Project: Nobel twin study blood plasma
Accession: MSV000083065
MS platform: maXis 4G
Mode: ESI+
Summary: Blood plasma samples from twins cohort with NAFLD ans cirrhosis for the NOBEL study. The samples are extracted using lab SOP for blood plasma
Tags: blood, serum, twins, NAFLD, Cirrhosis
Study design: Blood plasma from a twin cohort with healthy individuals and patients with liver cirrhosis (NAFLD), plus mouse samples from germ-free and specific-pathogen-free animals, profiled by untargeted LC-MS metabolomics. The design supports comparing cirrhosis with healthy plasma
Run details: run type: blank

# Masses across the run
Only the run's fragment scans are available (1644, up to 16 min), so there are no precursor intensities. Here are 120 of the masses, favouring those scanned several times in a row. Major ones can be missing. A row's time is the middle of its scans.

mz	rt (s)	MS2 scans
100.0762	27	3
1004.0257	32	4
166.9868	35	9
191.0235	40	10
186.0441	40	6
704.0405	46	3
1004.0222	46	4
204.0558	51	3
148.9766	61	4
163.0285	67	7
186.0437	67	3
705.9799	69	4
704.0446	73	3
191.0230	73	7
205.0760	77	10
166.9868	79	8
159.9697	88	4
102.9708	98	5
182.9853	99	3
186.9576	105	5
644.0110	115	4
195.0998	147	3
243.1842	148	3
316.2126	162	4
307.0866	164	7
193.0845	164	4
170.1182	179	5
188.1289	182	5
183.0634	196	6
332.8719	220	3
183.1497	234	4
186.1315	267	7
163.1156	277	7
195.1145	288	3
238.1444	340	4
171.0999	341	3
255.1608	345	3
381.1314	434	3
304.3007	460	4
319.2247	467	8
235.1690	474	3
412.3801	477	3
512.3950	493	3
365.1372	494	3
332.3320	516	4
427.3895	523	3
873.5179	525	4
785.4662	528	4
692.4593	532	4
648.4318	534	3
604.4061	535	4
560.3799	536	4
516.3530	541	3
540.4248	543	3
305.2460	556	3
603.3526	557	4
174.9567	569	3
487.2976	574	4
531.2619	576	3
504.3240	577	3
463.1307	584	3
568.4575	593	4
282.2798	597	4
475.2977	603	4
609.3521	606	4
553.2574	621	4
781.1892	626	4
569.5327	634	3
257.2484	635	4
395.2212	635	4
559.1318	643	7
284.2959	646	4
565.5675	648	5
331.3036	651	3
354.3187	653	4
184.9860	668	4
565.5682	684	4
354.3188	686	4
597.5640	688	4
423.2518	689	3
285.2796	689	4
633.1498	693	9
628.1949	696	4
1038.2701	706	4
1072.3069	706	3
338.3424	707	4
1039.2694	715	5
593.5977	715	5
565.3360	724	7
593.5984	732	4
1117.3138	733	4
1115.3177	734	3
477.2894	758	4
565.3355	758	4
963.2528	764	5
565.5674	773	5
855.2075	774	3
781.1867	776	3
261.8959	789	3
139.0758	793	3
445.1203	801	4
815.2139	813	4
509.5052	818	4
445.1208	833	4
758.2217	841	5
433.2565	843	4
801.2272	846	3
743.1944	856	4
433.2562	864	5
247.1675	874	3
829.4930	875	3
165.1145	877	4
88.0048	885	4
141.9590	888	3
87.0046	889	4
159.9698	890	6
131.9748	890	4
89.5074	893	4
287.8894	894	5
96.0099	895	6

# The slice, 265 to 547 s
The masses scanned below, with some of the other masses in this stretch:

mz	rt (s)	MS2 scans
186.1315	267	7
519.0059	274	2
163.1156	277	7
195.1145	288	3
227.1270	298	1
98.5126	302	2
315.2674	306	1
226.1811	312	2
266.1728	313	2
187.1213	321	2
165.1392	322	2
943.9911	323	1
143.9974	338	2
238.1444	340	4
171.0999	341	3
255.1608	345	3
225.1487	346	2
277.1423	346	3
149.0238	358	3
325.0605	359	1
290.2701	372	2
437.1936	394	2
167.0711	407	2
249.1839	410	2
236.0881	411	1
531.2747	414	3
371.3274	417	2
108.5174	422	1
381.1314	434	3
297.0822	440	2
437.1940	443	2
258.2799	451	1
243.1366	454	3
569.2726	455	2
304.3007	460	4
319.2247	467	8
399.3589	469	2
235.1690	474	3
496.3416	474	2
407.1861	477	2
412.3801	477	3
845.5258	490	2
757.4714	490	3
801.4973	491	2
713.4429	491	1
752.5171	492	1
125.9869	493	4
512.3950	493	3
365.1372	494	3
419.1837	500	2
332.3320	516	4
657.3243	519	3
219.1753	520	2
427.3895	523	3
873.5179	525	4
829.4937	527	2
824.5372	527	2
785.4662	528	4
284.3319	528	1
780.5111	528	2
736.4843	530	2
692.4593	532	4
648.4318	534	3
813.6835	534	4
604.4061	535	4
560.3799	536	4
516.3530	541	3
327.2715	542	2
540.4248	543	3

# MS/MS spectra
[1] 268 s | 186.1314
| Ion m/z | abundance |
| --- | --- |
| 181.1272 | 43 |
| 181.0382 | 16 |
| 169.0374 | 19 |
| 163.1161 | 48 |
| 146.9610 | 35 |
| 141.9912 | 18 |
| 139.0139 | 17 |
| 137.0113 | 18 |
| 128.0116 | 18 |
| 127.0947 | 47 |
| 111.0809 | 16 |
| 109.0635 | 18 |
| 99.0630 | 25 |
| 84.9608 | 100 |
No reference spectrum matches. Formula: undetermined.

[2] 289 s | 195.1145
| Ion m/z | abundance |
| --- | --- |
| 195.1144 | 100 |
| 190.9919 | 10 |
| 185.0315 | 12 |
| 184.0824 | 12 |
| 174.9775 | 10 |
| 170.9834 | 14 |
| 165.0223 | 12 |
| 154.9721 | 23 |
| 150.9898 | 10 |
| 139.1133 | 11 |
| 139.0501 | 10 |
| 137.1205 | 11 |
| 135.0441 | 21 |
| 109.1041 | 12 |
Tentative composition C8H20O3P+. This spectrum alone may not be enough to confirm it.

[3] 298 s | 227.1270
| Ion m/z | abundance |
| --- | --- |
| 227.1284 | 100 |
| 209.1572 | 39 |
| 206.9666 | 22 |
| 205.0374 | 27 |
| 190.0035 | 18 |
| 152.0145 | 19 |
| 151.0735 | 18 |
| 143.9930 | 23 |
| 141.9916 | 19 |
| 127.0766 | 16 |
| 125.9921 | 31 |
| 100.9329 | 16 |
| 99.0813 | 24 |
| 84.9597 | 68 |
Tentative composition C12H19O4+. This spectrum alone may not be enough to confirm it. Much of the strong signal is not assigned to this ion.

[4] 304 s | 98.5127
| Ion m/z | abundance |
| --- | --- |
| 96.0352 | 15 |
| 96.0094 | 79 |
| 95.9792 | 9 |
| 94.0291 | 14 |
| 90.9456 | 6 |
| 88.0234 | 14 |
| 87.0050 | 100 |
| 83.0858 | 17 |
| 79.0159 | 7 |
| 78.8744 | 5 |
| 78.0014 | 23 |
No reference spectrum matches. Formula: undetermined.

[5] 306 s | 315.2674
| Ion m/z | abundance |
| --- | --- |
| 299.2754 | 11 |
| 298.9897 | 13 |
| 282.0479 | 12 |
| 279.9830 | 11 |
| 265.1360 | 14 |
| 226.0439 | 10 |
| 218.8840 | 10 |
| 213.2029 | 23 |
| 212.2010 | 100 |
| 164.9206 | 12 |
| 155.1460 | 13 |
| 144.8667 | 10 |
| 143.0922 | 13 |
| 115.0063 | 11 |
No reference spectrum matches. Formula: undetermined.

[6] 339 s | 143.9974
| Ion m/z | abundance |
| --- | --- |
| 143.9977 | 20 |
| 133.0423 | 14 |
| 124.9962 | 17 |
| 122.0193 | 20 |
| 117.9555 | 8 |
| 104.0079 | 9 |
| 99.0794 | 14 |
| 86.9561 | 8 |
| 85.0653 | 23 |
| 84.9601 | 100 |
Tentative composition C3H8Cl2NO+. This ion alone may not settle the call. Estimated probability 0.57.
Peak formulas, by exact mass:
  m/z 143.9977 C3H8Cl2NO+ (precursor)
  m/z 84.9601 CH3Cl2+

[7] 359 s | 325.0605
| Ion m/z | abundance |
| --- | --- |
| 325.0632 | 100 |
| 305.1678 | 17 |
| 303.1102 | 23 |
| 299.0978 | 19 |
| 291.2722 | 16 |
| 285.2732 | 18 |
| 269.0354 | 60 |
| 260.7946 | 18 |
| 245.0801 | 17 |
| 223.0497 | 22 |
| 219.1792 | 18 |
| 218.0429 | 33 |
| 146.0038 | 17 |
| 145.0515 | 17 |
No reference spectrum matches. Formula: undetermined.

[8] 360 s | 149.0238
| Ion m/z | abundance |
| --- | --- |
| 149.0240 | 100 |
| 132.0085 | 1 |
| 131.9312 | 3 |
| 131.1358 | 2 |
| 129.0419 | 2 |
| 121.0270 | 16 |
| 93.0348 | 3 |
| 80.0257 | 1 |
The ion is C8H5O3+. This scan alone may not settle the call.

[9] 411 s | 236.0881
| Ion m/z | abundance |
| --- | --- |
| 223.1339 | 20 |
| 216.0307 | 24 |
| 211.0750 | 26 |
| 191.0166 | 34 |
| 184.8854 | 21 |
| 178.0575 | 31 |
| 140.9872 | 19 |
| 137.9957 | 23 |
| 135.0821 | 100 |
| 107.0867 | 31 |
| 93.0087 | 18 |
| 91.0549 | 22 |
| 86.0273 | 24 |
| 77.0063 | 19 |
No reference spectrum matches. Formula: undetermined.

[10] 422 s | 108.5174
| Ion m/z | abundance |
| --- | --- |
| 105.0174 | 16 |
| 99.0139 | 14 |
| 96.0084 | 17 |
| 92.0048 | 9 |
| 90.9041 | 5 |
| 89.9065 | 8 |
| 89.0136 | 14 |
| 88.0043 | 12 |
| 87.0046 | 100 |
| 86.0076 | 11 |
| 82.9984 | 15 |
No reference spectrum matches. Formula: undetermined.

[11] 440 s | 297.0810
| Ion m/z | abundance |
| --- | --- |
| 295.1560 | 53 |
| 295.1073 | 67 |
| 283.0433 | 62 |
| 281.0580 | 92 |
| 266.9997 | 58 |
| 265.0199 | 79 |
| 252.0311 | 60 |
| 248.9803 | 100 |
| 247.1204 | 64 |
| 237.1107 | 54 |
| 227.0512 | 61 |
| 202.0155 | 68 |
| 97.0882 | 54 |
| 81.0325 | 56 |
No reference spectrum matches. Formula: undetermined.

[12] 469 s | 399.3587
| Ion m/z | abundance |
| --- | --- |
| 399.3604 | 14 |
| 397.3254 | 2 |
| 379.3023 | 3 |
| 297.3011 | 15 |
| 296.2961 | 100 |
Likely pendecamaine, CCCCCCCCCCCCCCCC(=O)NCCC[N+](C)(C)CC(=O)[O-] or a close isomer (C23H46N2O3, [M+H]+). Estimated probability 0.79.
Peak formulas, by exact mass:
  m/z 399.3604 C23H47N2O3+ (precursor)
  m/z 296.2961 C19H38NO+

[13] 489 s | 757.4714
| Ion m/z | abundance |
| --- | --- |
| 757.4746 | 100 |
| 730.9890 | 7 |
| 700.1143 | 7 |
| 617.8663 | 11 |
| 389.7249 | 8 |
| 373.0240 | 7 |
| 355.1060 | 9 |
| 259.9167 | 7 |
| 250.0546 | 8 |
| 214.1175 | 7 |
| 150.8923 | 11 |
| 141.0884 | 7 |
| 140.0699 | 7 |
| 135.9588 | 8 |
Tentative composition C38H70NaO13+. This ion alone may not settle the call.

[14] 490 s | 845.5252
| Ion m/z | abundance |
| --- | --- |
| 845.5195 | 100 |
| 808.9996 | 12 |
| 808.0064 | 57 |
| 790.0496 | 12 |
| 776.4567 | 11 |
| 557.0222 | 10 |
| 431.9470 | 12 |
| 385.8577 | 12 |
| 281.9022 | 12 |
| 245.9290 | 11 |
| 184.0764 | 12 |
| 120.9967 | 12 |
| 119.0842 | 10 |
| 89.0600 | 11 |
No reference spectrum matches. Formula: undetermined.

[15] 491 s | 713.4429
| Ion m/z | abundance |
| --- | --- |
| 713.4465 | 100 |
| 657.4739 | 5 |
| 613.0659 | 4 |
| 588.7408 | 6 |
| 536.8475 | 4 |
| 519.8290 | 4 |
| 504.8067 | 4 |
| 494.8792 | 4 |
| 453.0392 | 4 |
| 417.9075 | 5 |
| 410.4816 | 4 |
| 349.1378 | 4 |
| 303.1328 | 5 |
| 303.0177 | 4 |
Tentative composition C36H66NaO12+. This ion alone may not settle the call.

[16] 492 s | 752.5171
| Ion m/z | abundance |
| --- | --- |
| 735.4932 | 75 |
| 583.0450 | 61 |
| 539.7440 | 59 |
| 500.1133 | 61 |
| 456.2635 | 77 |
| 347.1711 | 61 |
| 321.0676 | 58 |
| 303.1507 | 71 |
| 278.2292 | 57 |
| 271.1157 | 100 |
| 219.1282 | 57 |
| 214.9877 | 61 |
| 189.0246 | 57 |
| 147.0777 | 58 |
Tentative composition C38H74NO13+. This scan alone may not settle the call. Much of the strong signal is not assigned to this ion.

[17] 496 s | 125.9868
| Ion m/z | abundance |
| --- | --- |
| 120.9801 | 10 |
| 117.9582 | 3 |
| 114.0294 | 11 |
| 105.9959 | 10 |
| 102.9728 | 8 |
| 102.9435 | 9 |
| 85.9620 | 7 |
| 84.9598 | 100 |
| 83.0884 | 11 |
Likely inorganic or metal-containing ion. Estimated probability 0.80.

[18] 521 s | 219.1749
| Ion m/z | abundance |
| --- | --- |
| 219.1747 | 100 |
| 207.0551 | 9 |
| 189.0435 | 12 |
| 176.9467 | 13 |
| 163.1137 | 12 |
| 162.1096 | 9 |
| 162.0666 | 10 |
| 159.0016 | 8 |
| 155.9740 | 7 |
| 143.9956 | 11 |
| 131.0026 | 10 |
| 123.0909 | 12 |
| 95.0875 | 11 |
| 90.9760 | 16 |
Tentative composition C15H23O+. This scan alone may not settle the call.

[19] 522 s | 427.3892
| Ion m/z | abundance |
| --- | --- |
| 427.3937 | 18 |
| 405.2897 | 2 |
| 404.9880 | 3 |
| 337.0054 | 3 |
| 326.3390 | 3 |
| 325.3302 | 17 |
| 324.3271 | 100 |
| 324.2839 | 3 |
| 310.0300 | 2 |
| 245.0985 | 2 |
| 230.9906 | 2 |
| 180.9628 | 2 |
Tentatively carboxymethyl-dimethyl-[3-(octadecanoylamino)propyl]azanium, CCCCCCCCCCCCCCCCCC(=O)NCCC[N+](C)(C)CC(=O)[O-] or a related isomer (C25H50N2O3, [M+H]+). This scan alone may not settle the call. Estimated probability 0.55.
Peak formulas, by exact mass:
  m/z 427.3937 C25H51N2O3+ (precursor)
  m/z 324.3271 C21H42NO+

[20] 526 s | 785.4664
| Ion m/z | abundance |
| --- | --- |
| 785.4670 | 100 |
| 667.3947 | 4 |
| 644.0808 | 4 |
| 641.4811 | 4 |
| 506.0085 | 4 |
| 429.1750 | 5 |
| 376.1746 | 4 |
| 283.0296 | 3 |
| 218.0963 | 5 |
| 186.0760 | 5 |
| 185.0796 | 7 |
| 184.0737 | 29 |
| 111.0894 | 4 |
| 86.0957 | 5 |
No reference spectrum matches. Formula: undetermined.

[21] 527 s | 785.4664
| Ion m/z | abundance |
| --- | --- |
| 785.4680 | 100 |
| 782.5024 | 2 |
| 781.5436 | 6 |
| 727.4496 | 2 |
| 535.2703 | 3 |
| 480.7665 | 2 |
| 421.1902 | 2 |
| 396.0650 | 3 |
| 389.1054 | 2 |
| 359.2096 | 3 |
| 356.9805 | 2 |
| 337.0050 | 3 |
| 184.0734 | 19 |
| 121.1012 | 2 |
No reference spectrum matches. Formula: undetermined.

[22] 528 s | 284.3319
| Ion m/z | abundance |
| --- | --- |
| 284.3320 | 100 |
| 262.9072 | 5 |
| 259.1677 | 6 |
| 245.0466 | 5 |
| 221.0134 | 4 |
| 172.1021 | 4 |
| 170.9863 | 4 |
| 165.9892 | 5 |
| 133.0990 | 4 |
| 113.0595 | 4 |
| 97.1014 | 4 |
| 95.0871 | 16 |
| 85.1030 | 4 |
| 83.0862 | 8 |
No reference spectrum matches. Formula: undetermined.

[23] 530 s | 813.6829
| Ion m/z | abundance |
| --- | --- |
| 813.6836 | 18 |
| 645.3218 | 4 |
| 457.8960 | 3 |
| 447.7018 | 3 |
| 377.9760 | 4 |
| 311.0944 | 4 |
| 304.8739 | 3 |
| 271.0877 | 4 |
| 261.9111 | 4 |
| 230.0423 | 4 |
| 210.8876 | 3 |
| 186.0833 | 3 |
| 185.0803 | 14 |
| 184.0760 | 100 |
Ion C47H94N2O6P+, likely [M+H]+ of C47H93N2O6P; structure open. Estimated probability 0.93.
Peak formulas, by exact mass:
  m/z 813.6836 C47H94N2O6P+ (precursor)
  m/z 184.0760 C12H10NO+

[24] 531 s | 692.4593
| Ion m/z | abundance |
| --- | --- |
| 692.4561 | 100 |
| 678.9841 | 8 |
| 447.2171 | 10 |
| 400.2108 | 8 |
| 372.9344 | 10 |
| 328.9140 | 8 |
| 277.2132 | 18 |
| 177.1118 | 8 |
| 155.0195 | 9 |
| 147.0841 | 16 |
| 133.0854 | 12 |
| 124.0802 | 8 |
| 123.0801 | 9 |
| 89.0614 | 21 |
Tentative composition C35H66NO12+. This spectrum alone may not be enough to confirm it.

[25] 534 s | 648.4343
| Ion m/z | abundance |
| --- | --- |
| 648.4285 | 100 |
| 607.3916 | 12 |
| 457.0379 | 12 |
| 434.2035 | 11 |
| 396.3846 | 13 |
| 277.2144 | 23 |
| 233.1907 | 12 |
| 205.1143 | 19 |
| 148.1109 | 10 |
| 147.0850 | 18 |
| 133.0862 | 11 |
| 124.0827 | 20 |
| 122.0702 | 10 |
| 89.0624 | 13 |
Tentative composition C33H62NO11+. This spectrum alone may not be enough to confirm it.

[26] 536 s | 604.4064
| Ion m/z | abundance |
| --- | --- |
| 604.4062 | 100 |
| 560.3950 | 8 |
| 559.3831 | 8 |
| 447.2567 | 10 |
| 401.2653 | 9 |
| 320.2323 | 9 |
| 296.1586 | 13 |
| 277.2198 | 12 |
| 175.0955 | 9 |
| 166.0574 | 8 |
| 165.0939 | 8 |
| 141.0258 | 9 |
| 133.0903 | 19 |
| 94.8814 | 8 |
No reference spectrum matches. Formula: undetermined. Precursor loses CH3NO to 559.3831.

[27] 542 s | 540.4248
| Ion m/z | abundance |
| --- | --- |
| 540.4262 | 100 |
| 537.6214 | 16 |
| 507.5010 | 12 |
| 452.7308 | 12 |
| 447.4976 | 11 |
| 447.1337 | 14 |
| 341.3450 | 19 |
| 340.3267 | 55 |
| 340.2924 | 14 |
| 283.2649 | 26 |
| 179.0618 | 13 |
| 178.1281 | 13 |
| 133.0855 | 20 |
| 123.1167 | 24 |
Tentative composition C31H58NO6+. This scan alone may not settle the call. Much of the strong signal is not assigned to this ion.

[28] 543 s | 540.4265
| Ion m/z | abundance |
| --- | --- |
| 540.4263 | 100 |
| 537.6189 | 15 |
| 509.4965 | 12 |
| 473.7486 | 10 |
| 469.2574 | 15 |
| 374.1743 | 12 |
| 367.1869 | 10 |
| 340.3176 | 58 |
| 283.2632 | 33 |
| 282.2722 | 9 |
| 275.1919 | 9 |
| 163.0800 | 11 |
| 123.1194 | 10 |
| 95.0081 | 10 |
Tentative composition C31H58NO6+. This scan alone may not settle the call.

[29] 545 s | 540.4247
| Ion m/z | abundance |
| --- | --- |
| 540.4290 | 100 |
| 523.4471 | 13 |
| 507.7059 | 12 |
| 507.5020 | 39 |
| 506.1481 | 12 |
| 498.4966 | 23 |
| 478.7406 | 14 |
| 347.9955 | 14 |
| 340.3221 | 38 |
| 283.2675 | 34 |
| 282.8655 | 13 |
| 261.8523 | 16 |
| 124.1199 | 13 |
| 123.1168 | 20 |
Tentative composition C31H58NO6+. This scan alone may not settle the call. Much of the strong signal is not assigned to this ion.

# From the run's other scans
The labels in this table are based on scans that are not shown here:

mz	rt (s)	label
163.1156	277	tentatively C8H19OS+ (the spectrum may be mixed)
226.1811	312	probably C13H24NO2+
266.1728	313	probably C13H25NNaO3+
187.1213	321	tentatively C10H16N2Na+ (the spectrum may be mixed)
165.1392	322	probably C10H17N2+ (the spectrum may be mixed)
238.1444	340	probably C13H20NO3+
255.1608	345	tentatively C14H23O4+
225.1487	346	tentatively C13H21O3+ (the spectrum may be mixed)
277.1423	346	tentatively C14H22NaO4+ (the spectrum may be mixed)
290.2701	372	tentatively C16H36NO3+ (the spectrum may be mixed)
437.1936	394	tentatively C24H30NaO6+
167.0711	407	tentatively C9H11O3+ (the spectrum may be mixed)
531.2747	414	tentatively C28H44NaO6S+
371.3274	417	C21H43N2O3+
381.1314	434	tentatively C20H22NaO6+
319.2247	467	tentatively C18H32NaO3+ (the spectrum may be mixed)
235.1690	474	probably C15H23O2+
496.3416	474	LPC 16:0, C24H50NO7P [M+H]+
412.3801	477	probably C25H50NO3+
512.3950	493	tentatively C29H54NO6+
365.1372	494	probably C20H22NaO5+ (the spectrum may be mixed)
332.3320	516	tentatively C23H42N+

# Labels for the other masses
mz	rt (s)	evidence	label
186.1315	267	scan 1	no label
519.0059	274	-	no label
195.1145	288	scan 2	tentatively C8H20O3P+
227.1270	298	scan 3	tentatively C12H19O4+ (the spectrum may be mixed)
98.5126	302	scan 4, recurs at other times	no label (perhaps background, or a peak's tail)
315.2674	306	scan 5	no label
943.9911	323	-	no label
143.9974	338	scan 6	tentatively C3H8Cl2NO+
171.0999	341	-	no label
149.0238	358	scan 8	probably C8H5O3+
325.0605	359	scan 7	no label
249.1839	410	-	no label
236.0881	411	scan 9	no label
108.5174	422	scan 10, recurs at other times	no label (perhaps background, or a peak's tail)
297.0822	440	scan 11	no label
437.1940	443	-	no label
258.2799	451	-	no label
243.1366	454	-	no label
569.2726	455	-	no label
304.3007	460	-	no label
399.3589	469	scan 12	likely pendecamaine or an isomer, C23H46N2O3 [M+H]+, usually a lab contaminant
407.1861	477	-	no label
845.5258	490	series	likely a PEG-type polymer or detergent, one of a series 44.026 Da apart in neutral mass
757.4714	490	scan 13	tentatively C38H70NaO13+, in a PEG-type series, so probably a contaminant
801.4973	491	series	likely a PEG-type polymer or detergent, one of a series 44.026 Da apart in neutral mass
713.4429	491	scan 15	tentatively C36H66NaO12+, in a PEG-type series, so probably a contaminant
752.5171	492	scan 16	tentatively C38H74NO13+ (the spectrum may be mixed)
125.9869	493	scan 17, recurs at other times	probably an inorganic or metal-containing ion (perhaps background, or a peak's tail)
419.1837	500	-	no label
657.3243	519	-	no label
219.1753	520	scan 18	tentatively C15H23O+
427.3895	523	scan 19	tentatively carboxymethyl-dimethyl-[3-(octadecanoylamino)propyl]azanium or an isomer, C25H50N2O3 [M+H]+, usually a lab contaminant
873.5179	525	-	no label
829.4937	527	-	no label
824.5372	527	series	likely a PEG-type polymer or detergent, one of a series 44.026 Da apart in neutral mass
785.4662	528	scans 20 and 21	no label
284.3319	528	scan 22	no label
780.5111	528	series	likely a PEG-type polymer or detergent, one of a series 44.026 Da apart in neutral mass
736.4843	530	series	likely a PEG-type polymer or detergent, one of a series 44.026 Da apart in neutral mass
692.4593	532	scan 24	tentatively C35H66NO12+, in a PEG-type series, so probably a contaminant
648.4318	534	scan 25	tentatively C33H62NO11+, in a PEG-type series, so probably a contaminant
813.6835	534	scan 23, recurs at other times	probably C47H93N2O6P [M+H]+ (perhaps background, or a peak's tail)
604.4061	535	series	likely a PEG-type polymer or detergent, one of a series 44.026 Da apart in neutral mass
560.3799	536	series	likely a PEG-type polymer or detergent, one of a series 44.026 Da apart in neutral mass
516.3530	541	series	likely a PEG-type polymer or detergent, one of a series 44.026 Da apart in neutral mass
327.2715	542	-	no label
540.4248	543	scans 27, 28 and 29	tentatively C31H58NO6+ (the spectrum may be mixed)